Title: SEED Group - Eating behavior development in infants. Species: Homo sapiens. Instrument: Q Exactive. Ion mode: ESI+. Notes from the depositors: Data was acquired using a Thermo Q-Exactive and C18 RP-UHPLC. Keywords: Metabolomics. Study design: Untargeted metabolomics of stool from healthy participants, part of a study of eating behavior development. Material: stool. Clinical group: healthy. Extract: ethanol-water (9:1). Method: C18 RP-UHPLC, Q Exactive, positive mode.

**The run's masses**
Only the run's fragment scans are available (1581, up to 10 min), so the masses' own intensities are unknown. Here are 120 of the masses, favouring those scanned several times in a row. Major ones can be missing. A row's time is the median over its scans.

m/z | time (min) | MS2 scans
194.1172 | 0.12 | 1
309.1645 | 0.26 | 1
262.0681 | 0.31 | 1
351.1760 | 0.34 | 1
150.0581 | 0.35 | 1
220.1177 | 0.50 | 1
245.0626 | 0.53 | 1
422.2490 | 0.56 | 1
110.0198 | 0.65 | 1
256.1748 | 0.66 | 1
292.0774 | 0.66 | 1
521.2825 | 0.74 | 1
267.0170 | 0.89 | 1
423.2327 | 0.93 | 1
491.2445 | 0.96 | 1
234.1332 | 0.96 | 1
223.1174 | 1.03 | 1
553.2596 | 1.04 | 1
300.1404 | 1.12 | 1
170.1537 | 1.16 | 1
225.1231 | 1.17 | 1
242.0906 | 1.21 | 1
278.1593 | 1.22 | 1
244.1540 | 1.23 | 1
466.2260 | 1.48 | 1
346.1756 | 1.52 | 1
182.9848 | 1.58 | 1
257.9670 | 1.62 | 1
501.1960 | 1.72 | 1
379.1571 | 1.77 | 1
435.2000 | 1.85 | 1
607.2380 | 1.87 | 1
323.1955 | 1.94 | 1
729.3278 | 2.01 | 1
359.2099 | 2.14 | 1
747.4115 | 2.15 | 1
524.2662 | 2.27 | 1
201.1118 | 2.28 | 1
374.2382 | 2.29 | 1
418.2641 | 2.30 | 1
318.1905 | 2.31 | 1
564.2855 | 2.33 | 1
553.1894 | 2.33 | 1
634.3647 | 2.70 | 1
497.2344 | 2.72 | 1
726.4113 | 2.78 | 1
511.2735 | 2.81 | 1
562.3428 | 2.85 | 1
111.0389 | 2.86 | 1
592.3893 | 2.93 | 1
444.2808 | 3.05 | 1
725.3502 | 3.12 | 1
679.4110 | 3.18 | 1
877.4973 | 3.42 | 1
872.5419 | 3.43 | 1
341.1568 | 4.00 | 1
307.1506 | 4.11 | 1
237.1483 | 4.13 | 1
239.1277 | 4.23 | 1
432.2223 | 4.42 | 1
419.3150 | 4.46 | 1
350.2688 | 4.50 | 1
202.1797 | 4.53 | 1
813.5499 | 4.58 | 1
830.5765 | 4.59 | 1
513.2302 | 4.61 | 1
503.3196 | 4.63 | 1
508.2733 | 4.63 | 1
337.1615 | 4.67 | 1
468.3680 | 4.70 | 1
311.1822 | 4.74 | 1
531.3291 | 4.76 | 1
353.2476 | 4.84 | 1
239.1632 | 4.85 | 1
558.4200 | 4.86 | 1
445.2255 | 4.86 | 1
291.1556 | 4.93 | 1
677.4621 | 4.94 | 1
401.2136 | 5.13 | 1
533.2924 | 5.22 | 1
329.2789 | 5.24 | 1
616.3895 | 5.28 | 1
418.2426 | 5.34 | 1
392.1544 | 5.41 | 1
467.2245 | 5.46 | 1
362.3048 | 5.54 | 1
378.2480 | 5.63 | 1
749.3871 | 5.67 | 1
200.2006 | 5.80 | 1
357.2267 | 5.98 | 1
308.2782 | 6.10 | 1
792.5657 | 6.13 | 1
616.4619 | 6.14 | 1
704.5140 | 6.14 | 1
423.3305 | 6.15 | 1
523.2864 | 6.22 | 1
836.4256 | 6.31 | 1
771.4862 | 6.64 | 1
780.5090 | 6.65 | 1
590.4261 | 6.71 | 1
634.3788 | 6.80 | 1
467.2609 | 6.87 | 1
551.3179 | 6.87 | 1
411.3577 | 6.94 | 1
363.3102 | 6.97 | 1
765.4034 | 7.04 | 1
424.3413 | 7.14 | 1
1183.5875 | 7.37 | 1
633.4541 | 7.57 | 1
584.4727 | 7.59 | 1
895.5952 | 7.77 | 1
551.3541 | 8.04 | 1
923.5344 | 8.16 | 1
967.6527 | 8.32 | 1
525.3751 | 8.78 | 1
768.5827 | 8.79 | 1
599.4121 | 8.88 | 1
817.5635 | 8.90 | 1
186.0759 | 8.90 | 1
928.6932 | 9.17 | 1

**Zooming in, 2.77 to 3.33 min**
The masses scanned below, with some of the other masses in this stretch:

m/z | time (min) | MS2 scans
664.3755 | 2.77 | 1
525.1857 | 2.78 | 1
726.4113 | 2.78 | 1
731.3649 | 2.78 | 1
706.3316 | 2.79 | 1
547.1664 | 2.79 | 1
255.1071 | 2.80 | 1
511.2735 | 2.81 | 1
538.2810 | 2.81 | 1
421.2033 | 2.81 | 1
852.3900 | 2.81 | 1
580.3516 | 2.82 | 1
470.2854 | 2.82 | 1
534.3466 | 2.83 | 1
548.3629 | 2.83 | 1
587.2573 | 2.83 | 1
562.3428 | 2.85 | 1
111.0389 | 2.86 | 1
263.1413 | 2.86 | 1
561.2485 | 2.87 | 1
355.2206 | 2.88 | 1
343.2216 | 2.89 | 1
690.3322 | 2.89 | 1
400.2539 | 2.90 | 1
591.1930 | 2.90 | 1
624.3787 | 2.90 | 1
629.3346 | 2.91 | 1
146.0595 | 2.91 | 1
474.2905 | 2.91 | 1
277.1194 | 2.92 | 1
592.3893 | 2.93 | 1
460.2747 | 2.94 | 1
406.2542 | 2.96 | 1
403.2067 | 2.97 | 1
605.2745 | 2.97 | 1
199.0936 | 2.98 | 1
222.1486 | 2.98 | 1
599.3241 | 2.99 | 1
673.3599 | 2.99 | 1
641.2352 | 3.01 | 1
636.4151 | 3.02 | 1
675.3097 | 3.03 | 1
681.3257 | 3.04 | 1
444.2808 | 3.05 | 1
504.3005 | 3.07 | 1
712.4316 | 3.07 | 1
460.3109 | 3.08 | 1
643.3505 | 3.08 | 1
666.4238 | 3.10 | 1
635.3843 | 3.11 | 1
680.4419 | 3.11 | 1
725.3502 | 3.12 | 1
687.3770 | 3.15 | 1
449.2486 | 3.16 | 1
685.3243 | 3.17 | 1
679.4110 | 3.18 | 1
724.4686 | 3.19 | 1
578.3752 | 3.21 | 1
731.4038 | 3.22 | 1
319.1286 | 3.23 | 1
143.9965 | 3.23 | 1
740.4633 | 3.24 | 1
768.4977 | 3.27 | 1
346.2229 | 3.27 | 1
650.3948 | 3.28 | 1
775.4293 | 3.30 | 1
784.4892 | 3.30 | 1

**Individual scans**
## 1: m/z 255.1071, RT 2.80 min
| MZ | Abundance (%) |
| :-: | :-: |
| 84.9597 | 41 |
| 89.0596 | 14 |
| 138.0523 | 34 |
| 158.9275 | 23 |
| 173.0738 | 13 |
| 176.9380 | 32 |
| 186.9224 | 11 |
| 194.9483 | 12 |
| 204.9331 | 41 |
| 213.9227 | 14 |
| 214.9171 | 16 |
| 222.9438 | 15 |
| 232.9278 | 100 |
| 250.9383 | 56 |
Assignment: Small ions: 89.0596 C4H9O2+.

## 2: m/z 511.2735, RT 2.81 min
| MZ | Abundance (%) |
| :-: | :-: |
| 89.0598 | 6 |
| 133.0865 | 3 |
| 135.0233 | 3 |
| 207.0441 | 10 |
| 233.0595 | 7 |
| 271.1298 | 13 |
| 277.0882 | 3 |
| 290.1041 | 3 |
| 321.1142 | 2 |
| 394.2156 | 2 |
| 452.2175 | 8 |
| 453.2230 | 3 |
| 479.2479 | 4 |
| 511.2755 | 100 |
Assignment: Precursor loses CH4O to 479.2479. Small ions: 89.0598 C4H9O2+. Commonly read as 89.0598 (polyethylene glycol unit), though other structures fit.

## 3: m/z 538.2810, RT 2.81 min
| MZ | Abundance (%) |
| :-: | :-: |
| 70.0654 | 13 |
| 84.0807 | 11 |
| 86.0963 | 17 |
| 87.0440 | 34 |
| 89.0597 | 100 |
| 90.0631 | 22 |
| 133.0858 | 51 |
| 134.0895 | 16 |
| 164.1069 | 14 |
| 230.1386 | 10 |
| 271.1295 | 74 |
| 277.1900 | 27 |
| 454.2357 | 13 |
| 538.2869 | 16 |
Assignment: Small ions: 164.1069 C10H14NO+, 89.0597 C4H9O2+, 87.0440 C4H7O2+, 86.0963 C5H12N+, 84.0807 C5H10N+, 70.0654 C4H8N+. Commonly read as 89.0597 (polyethylene glycol unit), 86.0963 (leucine or isoleucine immonium), though other structures fit.

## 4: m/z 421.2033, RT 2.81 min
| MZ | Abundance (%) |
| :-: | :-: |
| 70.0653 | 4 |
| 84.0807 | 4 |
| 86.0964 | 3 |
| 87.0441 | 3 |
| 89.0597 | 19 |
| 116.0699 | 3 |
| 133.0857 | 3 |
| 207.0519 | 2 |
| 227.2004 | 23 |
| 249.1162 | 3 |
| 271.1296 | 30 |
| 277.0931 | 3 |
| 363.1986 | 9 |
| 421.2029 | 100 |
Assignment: Small ions: 116.0699 C5H10NO2+, 89.0597 C4H9O2+, 87.0441 C4H7O2+, 86.0964 C5H12N+, 84.0807 C5H10N+, 70.0653 C4H8N+. Commonly read as 89.0597 (polyethylene glycol unit), though other structures fit.

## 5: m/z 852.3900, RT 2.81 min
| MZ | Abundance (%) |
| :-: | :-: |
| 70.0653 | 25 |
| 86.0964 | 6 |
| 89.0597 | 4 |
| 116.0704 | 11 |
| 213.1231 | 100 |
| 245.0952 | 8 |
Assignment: Small ions: 116.0704 C5H10NO2+, 86.0964 C5H12N+, 70.0653 C4H8N+. Commonly read as 70.0653 (proline immonium), though other structures fit.

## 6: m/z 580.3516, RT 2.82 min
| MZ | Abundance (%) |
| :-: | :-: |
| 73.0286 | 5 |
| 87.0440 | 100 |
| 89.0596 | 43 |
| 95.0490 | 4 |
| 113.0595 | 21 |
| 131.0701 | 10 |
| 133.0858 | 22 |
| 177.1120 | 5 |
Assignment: Ion formula probably C24H54NO14+. Likely class: Organooxygen compounds.
Chance of each structure for C24H50O14 [M+NH4]+:
- OCCOCCOCCOCCOCCOCCOCCOCCOCCOCCOCCOCCOO, p=20%
- OCCOCCOCCOCCOCCOCCOOCCOCCOCCOCCOCCOCCO, p=4%
- other, p=76%
Assigned peaks:
- 73.0286: C3H5O2+
- 87.0440: C4H7O2+
- 89.0596: C4H9O2+
- 95.0490: C6H7O+
- 113.0595: C6H9O2+
- 131.0701: C6H11O3+
- 177.1120: C8H17O4+

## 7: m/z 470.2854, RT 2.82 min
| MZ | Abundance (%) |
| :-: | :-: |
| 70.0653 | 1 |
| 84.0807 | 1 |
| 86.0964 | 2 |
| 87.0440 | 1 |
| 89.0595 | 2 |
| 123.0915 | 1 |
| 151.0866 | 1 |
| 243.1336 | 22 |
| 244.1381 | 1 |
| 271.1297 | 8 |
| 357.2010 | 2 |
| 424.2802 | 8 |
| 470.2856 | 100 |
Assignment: Precursor loses CH2O2 to 424.2802. Tentative formulas, best first: C23H40N3O7+, score 0.79. If right, neutral C23H39N3O7, [M+H]+. Assuming C23H40N3O7+: assigned product ions: 424.2802 C22H38N3O5+, 357.2010 C17H29N2O6+, 271.1297 C12H19N2O5+, 243.1336 C11H19N2O4+, 151.0866 C8H11N2O+, 123.0915 C7H11N2+, 89.0595 C4H9O2+, 87.0440 C4H7O2+, 86.0964 C5H12N+, 84.0807 C5H10N+, 70.0653 C4H8N+.

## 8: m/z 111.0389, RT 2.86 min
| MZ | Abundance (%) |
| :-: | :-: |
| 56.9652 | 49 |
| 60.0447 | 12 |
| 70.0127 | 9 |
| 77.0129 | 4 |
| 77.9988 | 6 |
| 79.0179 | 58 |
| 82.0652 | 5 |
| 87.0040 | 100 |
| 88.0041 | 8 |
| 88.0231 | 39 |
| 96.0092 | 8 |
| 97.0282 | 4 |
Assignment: Small ions: 60.0447 C2H6NO+.

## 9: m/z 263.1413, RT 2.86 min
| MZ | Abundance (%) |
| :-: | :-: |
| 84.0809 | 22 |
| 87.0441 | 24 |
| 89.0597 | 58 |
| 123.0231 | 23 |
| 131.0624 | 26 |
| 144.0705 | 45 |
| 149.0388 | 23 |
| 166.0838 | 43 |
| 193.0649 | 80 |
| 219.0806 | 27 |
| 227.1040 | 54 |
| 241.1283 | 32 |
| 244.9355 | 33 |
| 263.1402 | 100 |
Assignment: Small ions: 89.0597 C4H9O2+, 87.0441 C4H7O2+, 84.0809 C5H10N+. Commonly read as 89.0597 (polyethylene glycol unit), 84.0809 (lysine or pipecolate immonium), though other structures fit.

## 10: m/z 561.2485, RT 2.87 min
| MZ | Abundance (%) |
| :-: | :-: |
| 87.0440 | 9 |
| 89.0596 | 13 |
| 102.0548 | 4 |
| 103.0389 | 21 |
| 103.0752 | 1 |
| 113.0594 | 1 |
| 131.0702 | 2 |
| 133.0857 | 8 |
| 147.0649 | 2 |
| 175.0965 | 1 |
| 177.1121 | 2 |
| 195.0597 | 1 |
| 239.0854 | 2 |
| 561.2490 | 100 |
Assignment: Small ions: 131.0702 C6H11O3+, 113.0594 C6H9O2+, 103.0752 C5H11O2+, 103.0389 C4H7O3+, 102.0548 C4H8NO2+, 89.0596 C4H9O2+, 87.0440 C4H7O2+. Commonly read as 89.0596 (polyethylene glycol unit), though other structures fit. Tentative formulas, best first: C21H41N2O15+, score 0.36.

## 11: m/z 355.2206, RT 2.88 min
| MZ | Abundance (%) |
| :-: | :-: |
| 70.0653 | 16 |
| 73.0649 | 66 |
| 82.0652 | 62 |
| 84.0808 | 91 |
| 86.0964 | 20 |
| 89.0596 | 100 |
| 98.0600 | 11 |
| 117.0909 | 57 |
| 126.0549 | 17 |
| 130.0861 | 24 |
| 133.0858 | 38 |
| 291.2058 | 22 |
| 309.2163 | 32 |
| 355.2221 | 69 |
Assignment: Ion formula C18H31N2O5+; adduct and structure open.
Assigned peaks:
- 70.0653: C4H8N+
- 73.0649: C4H9O+
- 82.0652: C5H8N+
- 84.0808: C5H10N+
- 86.0964: C5H12N+
- 98.0600: C5H8NO+
- 117.0909: C6H13O2+
- 126.0549: C6H8NO2+
- 130.0861: C6H12NO2+
- 291.2058: C17H27N2O2+ (CH2O2 + H2O lost)
- 309.2163: C17H29N2O3+ (CH2O2 lost)
- 355.2221: C18H31N2O5+ precursor

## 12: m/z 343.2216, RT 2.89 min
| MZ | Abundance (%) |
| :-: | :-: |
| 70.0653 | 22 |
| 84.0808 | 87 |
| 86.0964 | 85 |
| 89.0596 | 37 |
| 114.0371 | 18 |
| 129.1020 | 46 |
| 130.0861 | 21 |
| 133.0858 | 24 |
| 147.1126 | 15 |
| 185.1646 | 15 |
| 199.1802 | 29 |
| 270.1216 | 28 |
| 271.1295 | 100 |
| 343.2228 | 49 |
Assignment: Ion formula probably C17H31N2O5+. This scan alone may not settle the call.
Assigned peaks:
- 70.0653: C4H8N+
- 84.0808: C5H10N+
- 86.0964: C5H12N+
- 129.1020: C6H13N2O+
- 130.0861: C6H12NO2+
- 147.1126: C6H15N2O2+ (C11H16O3 lost)
- 185.1646: C10H21N2O+ (C7H10O4 lost)
- 199.1802: C11H23N2O+ (C6H8O4 lost)
- 271.1295: C12H19N2O5+ (C5H12 lost)
- 343.2228: C17H31N2O5+ precursor

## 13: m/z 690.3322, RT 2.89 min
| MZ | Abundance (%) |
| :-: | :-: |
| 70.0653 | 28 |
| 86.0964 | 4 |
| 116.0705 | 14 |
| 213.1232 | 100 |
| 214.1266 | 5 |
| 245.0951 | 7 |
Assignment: Small ions: 116.0705 C5H10NO2+, 70.0653 C4H8N+. Commonly read as 70.0653 (proline immonium), though other structures fit.

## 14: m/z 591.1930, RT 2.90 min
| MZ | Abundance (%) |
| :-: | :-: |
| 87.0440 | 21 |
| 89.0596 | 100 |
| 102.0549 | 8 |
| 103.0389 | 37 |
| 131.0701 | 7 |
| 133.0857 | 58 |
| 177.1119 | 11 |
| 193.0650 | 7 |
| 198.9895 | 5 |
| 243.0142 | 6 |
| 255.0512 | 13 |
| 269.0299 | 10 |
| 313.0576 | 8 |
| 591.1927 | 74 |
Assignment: Small ions: 131.0701 C6H11O3+, 103.0389 C4H7O3+, 102.0549 C4H8NO2+, 89.0596 C4H9O2+, 87.0440 C4H7O2+. Commonly read as 89.0596 (polyethylene glycol unit), though other structures fit.

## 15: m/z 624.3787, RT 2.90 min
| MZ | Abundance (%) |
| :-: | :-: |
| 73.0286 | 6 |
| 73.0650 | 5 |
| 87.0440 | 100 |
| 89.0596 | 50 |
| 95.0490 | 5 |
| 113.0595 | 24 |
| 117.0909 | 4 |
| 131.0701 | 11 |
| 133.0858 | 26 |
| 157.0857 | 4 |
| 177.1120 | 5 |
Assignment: Small ions: 131.0701 C6H11O3+, 113.0595 C6H9O2+, 95.0490 C6H7O+, 89.0596 C4H9O2+, 87.0440 C4H7O2+, 73.0286 C3H5O2+. Commonly read as 89.0596 (polyethylene glycol unit), though other structures fit.

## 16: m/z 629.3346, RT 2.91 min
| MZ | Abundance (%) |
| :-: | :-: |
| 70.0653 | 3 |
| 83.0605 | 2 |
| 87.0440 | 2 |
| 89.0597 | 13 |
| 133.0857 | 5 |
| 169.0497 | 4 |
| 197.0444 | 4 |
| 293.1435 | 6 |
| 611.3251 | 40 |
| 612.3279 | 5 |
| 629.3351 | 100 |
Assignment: Precursor loses H2O to 611.3251. Small ions: 89.0597 C4H9O2+, 70.0653 C4H8N+. Commonly read as 89.0597 (polyethylene glycol unit), though other structures fit.

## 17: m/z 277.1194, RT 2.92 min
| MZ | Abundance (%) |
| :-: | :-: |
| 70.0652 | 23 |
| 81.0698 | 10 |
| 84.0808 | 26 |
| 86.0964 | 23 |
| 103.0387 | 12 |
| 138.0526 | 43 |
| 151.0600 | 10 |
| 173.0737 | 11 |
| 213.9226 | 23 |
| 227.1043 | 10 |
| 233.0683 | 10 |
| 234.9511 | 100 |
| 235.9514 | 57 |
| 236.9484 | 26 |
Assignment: Small ions: 103.0387 C4H7O3+, 86.0964 C5H12N+, 84.0808 C5H10N+, 81.0698 C6H9+, 70.0652 C4H8N+. Commonly read as 86.0964 (leucine or isoleucine immonium), 84.0808 (lysine or pipecolate immonium), 70.0652 (proline immonium), though other structures fit.

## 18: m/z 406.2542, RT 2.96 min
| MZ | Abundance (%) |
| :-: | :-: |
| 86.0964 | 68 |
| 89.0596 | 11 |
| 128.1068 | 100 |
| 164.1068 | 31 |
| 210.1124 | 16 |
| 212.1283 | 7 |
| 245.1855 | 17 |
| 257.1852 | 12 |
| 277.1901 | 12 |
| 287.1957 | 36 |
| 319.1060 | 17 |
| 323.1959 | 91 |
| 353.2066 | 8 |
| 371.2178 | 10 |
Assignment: Ion formula probably C18H36N3O7+.
Assigned peaks:
- 86.0964: C5H12N+
- 89.0596: C4H9O2+
- 128.1068: C7H14NO+
- 164.1068: C10H14NO+
- 210.1124: C11H16NO3+
- 212.1283: C11H18NO3+ (C7H18N2O4 lost)
- 245.1855: C12H25N2O3+ (C6H11NO4 lost)
- 257.1852: C13H25N2O3+ (C5H11NO4 lost)
- 277.1901: C16H25N2O2+
- 287.1957: C14H27N2O4+ (C4H9NO3 lost)
- 323.1959: C17H27N2O4+
- 353.2066: C18H29N2O5+ (2 H2O + NH3 lost)
- 371.2178: C18H31N2O6+ (H2O + NH3 lost)

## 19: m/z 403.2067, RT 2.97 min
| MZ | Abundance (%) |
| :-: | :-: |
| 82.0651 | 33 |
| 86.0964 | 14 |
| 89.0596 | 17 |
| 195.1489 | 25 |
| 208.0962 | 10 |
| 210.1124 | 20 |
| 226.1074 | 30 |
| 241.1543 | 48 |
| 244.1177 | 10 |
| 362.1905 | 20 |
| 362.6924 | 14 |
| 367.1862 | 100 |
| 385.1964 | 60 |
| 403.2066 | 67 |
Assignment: Ion formula probably C18H31N2O8+.
Assigned peaks:
- 82.0651: C5H8N+
- 86.0964: C5H12N+
- 89.0596: C4H9O2+
- 195.1489: C11H19N2O+
- 208.0962: C11H14NO3+ (C7H17NO5 lost)
- 210.1124: C11H16NO3+ (C7H15NO5 lost)
- 226.1074: C11H16NO4+ (C7H15NO4 lost)
- 241.1543: C12H21N2O3+ (C6H10O5 lost)
- 244.1177: C11H18NO5+ (C7H13NO3 lost)
- 367.1862: C18H27N2O6+ (2 H2O lost)
- 385.1964: C18H29N2O7+ (H2O lost)
- 403.2066: C18H31N2O8+ precursor

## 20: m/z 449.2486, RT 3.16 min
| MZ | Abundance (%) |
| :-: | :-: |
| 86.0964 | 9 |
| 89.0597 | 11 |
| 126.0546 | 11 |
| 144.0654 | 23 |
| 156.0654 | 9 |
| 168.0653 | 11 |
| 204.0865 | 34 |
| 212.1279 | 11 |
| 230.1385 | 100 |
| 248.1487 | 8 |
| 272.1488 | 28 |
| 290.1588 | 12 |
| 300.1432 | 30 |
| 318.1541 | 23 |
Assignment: Ion C20H37N2O9+, likely [M+H]+ of C20H36N2O9; structure open. Likely class: Carboxylic acids and derivatives.
Assigned peaks:
- 86.0964: C5H12N+
- 89.0597: C4H9O2+
- 126.0546: C6H8NO2+
- 144.0654: C6H10NO3+
- 156.0654: C7H10NO3+
- 168.0653: C8H10NO3+
- 204.0865: C8H14NO5+
- 212.1279: C11H18NO3+
- 230.1385: C11H20NO4+
- 248.1487: C11H22NO5+
- 272.1488: C13H22NO5+ (C7H15NO4 lost)
- 290.1588: C13H24NO6+ (C7H13NO3 lost)
- 300.1432: C14H22NO6+ (C6H15NO3 lost)
- 318.1541: C14H24NO7+ (C6H13NO2 lost)

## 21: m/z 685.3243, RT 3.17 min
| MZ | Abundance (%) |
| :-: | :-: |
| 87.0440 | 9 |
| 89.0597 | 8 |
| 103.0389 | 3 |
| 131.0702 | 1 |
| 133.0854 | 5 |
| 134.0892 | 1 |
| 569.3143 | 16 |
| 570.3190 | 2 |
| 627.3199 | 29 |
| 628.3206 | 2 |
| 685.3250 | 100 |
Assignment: Ion formula probably C28H54NaO17+.
Assigned peaks:
- 87.0440: C4H7O2+
- 89.0597: C4H9O2+
- 103.0389: C4H7O3+
- 131.0702: C6H11O3+
- 685.3250: C28H54NaO17+ precursor

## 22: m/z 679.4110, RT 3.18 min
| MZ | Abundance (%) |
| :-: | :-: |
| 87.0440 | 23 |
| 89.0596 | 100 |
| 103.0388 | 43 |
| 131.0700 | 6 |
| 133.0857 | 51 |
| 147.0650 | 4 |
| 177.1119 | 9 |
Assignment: [M+H]+ of C30H62O16, probably HO-PEG15-OH, OCCOCCOCCOCCOCCOCCOCCOCCOCCOCCOCCOCCOCCOCCOCCO.
Chance of each structure for C30H62O16 [M+H]+:
- HO-PEG15-OH, OCCOCCOCCOCCOCCOCCOCCOCCOCCOCCOCCOCCOCCOCCOCCO, p=85%
- other, p=15%
Assigned peaks:
- 87.0440: C4H7O2+
- 89.0596: C4H9O2+
- 103.0388: C4H7O3+
- 131.0700: C6H11O3+
- 147.0650: C6H11O4+
- 177.1119: C8H17O4+

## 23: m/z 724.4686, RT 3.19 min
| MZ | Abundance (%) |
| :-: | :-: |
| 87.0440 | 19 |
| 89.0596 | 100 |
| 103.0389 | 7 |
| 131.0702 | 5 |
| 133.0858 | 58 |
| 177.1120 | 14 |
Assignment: Ion formula probably C32H70NO16+.
Chance of each structure for C32H66O16 [M+NH4]+:
- OCCOCCOCCOCCOCCOCCOCCOCCCCOCCOCCOCCOCCOCCOCCOCCO (in silico), p=11%
- CCOCCOCCOCCOCCOCCOCCOCCOCCOCCOCCOCCOCCOCCOCCOCCO, p=4%
- other, p=85%
Assigned peaks:
- 87.0440: C4H7O2+
- 89.0596: C4H9O2+
- 103.0389: C4H7O3+
- 131.0702: C6H11O3+
- 177.1120: C8H17O4+

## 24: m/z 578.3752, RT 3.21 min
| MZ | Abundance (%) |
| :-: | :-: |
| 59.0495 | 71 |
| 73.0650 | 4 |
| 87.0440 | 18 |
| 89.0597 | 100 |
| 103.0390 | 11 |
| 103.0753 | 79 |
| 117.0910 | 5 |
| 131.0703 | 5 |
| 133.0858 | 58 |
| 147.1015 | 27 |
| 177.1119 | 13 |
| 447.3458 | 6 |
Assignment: [M+NH4]+ of C25H52O13, probably COCCOCCOCCOCCOCCOCCOCCOCCOCCOCCOCCOCCO. Likely class: Organooxygen compounds.
Chance of each structure for C25H52O13 [M+NH4]+:
- COCCOCCOCCOCCOCCOCCOCCOCCOCCOCCOCCOCCO, p=73%
- other, p=27%
Assigned peaks:
- 59.0495: C3H7O+
- 73.0650: C4H9O+
- 87.0440: C4H7O2+
- 89.0597: C4H9O2+
- 103.0390: C4H7O3+
- 103.0753: C5H11O2+
- 117.0910: C6H13O2+
- 131.0703: C6H11O3+
- 147.1015: C7H15O3+
- 177.1119: C8H17O4+

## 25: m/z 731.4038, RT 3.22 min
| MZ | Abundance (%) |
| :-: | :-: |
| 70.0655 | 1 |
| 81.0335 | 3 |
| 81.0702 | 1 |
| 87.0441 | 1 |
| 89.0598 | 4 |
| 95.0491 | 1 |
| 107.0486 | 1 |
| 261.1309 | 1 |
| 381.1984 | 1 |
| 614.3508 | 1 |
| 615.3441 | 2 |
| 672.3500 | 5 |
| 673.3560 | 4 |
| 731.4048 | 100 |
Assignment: Small ions: 95.0491 C6H7O+, 89.0598 C4H9O2+, 87.0441 C4H7O2+, 81.0702 C6H9+, 81.0335 C5H5O+, 70.0655 C4H8N+. Commonly read as 89.0598 (polyethylene glycol unit), 70.0655 (proline immonium), though other structures fit.

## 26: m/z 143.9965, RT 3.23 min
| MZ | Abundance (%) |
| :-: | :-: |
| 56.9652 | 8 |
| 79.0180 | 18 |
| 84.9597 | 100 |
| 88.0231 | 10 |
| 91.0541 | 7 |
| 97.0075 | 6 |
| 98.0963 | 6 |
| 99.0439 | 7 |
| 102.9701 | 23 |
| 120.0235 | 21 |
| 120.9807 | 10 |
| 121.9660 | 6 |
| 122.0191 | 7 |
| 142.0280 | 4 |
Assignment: Likely inorganic or metal-containing ion.

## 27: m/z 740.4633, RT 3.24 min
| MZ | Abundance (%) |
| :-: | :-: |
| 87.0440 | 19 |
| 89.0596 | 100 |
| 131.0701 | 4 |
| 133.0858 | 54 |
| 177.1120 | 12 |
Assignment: [M+NH4]+ of C32H66O17, probably HO-PEG16-OH, OCCOCCOCCOCCOCCOCCOCCOCCOCCOCCOCCOCCOCCOCCOCCOCCO.
Chance of each structure for C32H66O17 [M+NH4]+:
- HO-PEG16-OH, OCCOCCOCCOCCOCCOCCOCCOCCOCCOCCOCCOCCOCCOCCOCCOCCO, p=84%
- other, p=16%
Assigned peaks:
- 87.0440: C4H7O2+
- 89.0596: C4H9O2+
- 131.0701: C6H11O3+
- 177.1120: C8H17O4+

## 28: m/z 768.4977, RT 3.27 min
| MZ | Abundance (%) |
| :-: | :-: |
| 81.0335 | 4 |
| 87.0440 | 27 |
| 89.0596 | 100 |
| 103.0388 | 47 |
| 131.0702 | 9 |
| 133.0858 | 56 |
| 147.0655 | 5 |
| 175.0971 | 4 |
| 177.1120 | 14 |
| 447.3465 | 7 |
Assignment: Ion formula probably C34H74NO17+. This scan alone may not settle the call.
Assigned peaks:
- 81.0335: C5H5O+
- 87.0440: C4H7O2+
- 89.0596: C4H9O2+
- 103.0388: C4H7O3+
- 131.0702: C6H11O3+
- 147.0655: C6H11O4+
- 175.0971: C8H15O4+
- 177.1120: C8H17O4+

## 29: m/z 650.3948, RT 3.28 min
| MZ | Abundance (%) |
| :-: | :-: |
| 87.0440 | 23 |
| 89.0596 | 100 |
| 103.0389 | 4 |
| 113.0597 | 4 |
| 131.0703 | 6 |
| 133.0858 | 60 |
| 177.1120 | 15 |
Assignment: Ion C28H60NO15+, likely [M+NH4]+ of C28H56O15; structure open.
Chance of each structure:
- COC(=O)CCOCCOCCOCCOCCOCCOCCOCCOCCOCCOCCOCCOCCO as [M+NH4]+, p=24%
- CC(=O)OCCOCCOCCOCCOCCOCCOCCOCCOCCOCCOCCOCCOCCO as [M+NH4]+, p=9%
- NOCCOCCOCCOCCOCCOCCOCCOCCOCCOCCOCCOCCOCCOCCO as [M+H]+, p=7%
- O=CCOCCOCCOCCOCCOCCOCCOCCOCCOCCOCCOCCOCCOCCO as [M+NH4]+ (in silico), p=3%
- other, p=57%
Assigned peaks:
- 87.0440: C4H7O2+
- 89.0596: C4H9O2+
- 103.0389: C4H7O3+
- 113.0597: C6H9O2+
- 131.0703: C6H11O3+
- 177.1120: C8H17O4+

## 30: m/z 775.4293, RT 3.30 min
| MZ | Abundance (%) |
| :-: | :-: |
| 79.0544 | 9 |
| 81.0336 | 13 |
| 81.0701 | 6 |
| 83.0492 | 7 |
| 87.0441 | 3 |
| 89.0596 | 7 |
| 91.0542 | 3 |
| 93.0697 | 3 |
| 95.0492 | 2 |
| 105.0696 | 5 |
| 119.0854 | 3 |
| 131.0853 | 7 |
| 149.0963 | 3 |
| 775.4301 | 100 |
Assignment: Small ions: 149.0963 C10H13O+, 131.0853 C10H11+, 119.0854 C9H11+, 105.0696 C8H9+, 95.0492 C6H7O+, 93.0697 C7H9+, 91.0542 C7H7+, 89.0596 C4H9O2+, 87.0441 C4H7O2+, 83.0492 C5H7O+, 81.0701 C6H9+, 81.0336 C5H5O+, 79.0544 C6H7+. Commonly read as 91.0542 (benzyl or tropylium), 89.0596 (polyethylene glycol unit), though other structures fit.

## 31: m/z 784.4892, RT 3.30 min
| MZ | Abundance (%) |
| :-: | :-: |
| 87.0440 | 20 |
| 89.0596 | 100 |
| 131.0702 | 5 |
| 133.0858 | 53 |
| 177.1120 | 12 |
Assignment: [M+NH4]+ of C34H70O18, probably HO-PEG17-OH, OCCOCCOCCOCCOCCOCCOCCOCCOCCOCCOCCOCCOCCOCCOCCOCCOCCO. Likely class: Organooxygen compounds.
Chance of each structure for C34H70O18 [M+NH4]+:
- HO-PEG17-OH, OCCOCCOCCOCCOCCOCCOCCOCCOCCOCCOCCOCCOCCOCCOCCOCCOCCO, p=87%
- other, p=13%
Assigned peaks:
- 87.0440: C4H7O2+
- 89.0596: C4H9O2+
- 131.0702: C6H11O3+
- 177.1120: C8H17O4+

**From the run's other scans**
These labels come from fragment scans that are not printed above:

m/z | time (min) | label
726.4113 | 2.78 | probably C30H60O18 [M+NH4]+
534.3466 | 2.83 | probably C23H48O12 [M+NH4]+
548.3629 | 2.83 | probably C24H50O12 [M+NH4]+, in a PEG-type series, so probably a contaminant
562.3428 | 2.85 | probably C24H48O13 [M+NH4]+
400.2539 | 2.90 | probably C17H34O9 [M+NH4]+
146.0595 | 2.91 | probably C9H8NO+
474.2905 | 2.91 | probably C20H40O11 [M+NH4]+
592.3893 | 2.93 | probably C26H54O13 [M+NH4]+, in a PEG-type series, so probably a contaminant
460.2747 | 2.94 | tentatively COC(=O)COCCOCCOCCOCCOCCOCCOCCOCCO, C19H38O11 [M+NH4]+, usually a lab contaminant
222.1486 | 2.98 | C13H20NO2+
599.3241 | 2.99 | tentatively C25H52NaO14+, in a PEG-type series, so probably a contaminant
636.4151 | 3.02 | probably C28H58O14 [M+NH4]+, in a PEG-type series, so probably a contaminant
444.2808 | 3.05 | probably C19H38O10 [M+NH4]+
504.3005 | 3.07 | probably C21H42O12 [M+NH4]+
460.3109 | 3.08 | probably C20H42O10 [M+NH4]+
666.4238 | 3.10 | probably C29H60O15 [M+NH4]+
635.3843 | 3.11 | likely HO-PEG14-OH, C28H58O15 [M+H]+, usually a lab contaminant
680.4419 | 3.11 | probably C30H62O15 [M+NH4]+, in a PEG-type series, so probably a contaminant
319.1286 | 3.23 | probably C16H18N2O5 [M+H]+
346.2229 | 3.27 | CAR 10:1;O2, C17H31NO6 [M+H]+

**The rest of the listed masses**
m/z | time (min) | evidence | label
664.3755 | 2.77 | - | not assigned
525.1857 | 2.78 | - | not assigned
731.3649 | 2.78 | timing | probably [M+Na]+ of the molecule that gives 726.4113 (C30H60O18)
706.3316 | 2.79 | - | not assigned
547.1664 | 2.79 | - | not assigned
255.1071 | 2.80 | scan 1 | not assigned
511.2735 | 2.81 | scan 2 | not assigned
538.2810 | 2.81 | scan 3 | not assigned
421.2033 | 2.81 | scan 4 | not assigned
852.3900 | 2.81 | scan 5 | not assigned
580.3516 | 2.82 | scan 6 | tentatively C24H54NO14+
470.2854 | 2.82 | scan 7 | not assigned
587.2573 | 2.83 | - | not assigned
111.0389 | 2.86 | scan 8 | not assigned
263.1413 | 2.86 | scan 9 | not assigned
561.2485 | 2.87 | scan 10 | not assigned
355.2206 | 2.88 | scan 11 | C18H31N2O5+
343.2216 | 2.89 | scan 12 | tentatively C17H31N2O5+
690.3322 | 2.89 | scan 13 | not assigned
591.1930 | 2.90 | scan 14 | not assigned
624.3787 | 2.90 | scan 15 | not assigned
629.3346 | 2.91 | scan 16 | not assigned
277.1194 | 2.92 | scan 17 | not assigned
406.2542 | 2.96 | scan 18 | tentatively C18H36N3O7+
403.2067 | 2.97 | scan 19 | tentatively C18H31N2O8+
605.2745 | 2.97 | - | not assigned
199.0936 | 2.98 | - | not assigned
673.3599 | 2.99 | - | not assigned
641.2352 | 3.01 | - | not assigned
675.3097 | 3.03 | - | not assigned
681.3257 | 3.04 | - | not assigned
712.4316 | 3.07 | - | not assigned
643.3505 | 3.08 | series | likely an ethoxylated polymer, one of a series 44.026 Da apart in neutral mass
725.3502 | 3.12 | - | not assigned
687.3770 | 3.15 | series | likely an ethoxylated polymer, one of a series 44.026 Da apart in neutral mass
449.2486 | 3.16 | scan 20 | probably C20H36N2O9 [M+H]+
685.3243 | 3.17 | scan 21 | tentatively C28H54NaO17+
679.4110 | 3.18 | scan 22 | likely HO-PEG15-OH, C30H62O16 [M+H]+, usually a lab contaminant
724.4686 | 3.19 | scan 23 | tentatively C32H70NO16+, in a PEG-type series, so probably a contaminant
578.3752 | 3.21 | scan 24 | likely COCCOCCOCCOCCOCCOCCOCCOCCOCCOCCOCCOCCO, C25H52O13 [M+NH4]+, usually a lab contaminant
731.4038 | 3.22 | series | likely an ethoxylated polymer, one of a series 44.026 Da apart in neutral mass
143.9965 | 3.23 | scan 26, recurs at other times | probably an inorganic or metal-containing ion (perhaps background, or a peak's tail)
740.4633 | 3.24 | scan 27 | likely HO-PEG16-OH, C32H66O17 [M+NH4]+, usually a lab contaminant
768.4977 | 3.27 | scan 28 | tentatively C34H74NO17+
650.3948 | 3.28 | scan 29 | probably C28H56O15 [M+NH4]+
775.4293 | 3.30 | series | likely an ethoxylated polymer, one of a series 44.026 Da apart in neutral mass
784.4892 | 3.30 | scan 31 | likely HO-PEG17-OH, C34H70O18 [M+NH4]+, usually a lab contaminant

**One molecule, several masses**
- At 2.78 min, 2 masses probably come from one molecule, C30H60O18: 726.4113 [M+NH4]+ and 731.3649 [M+Na]+.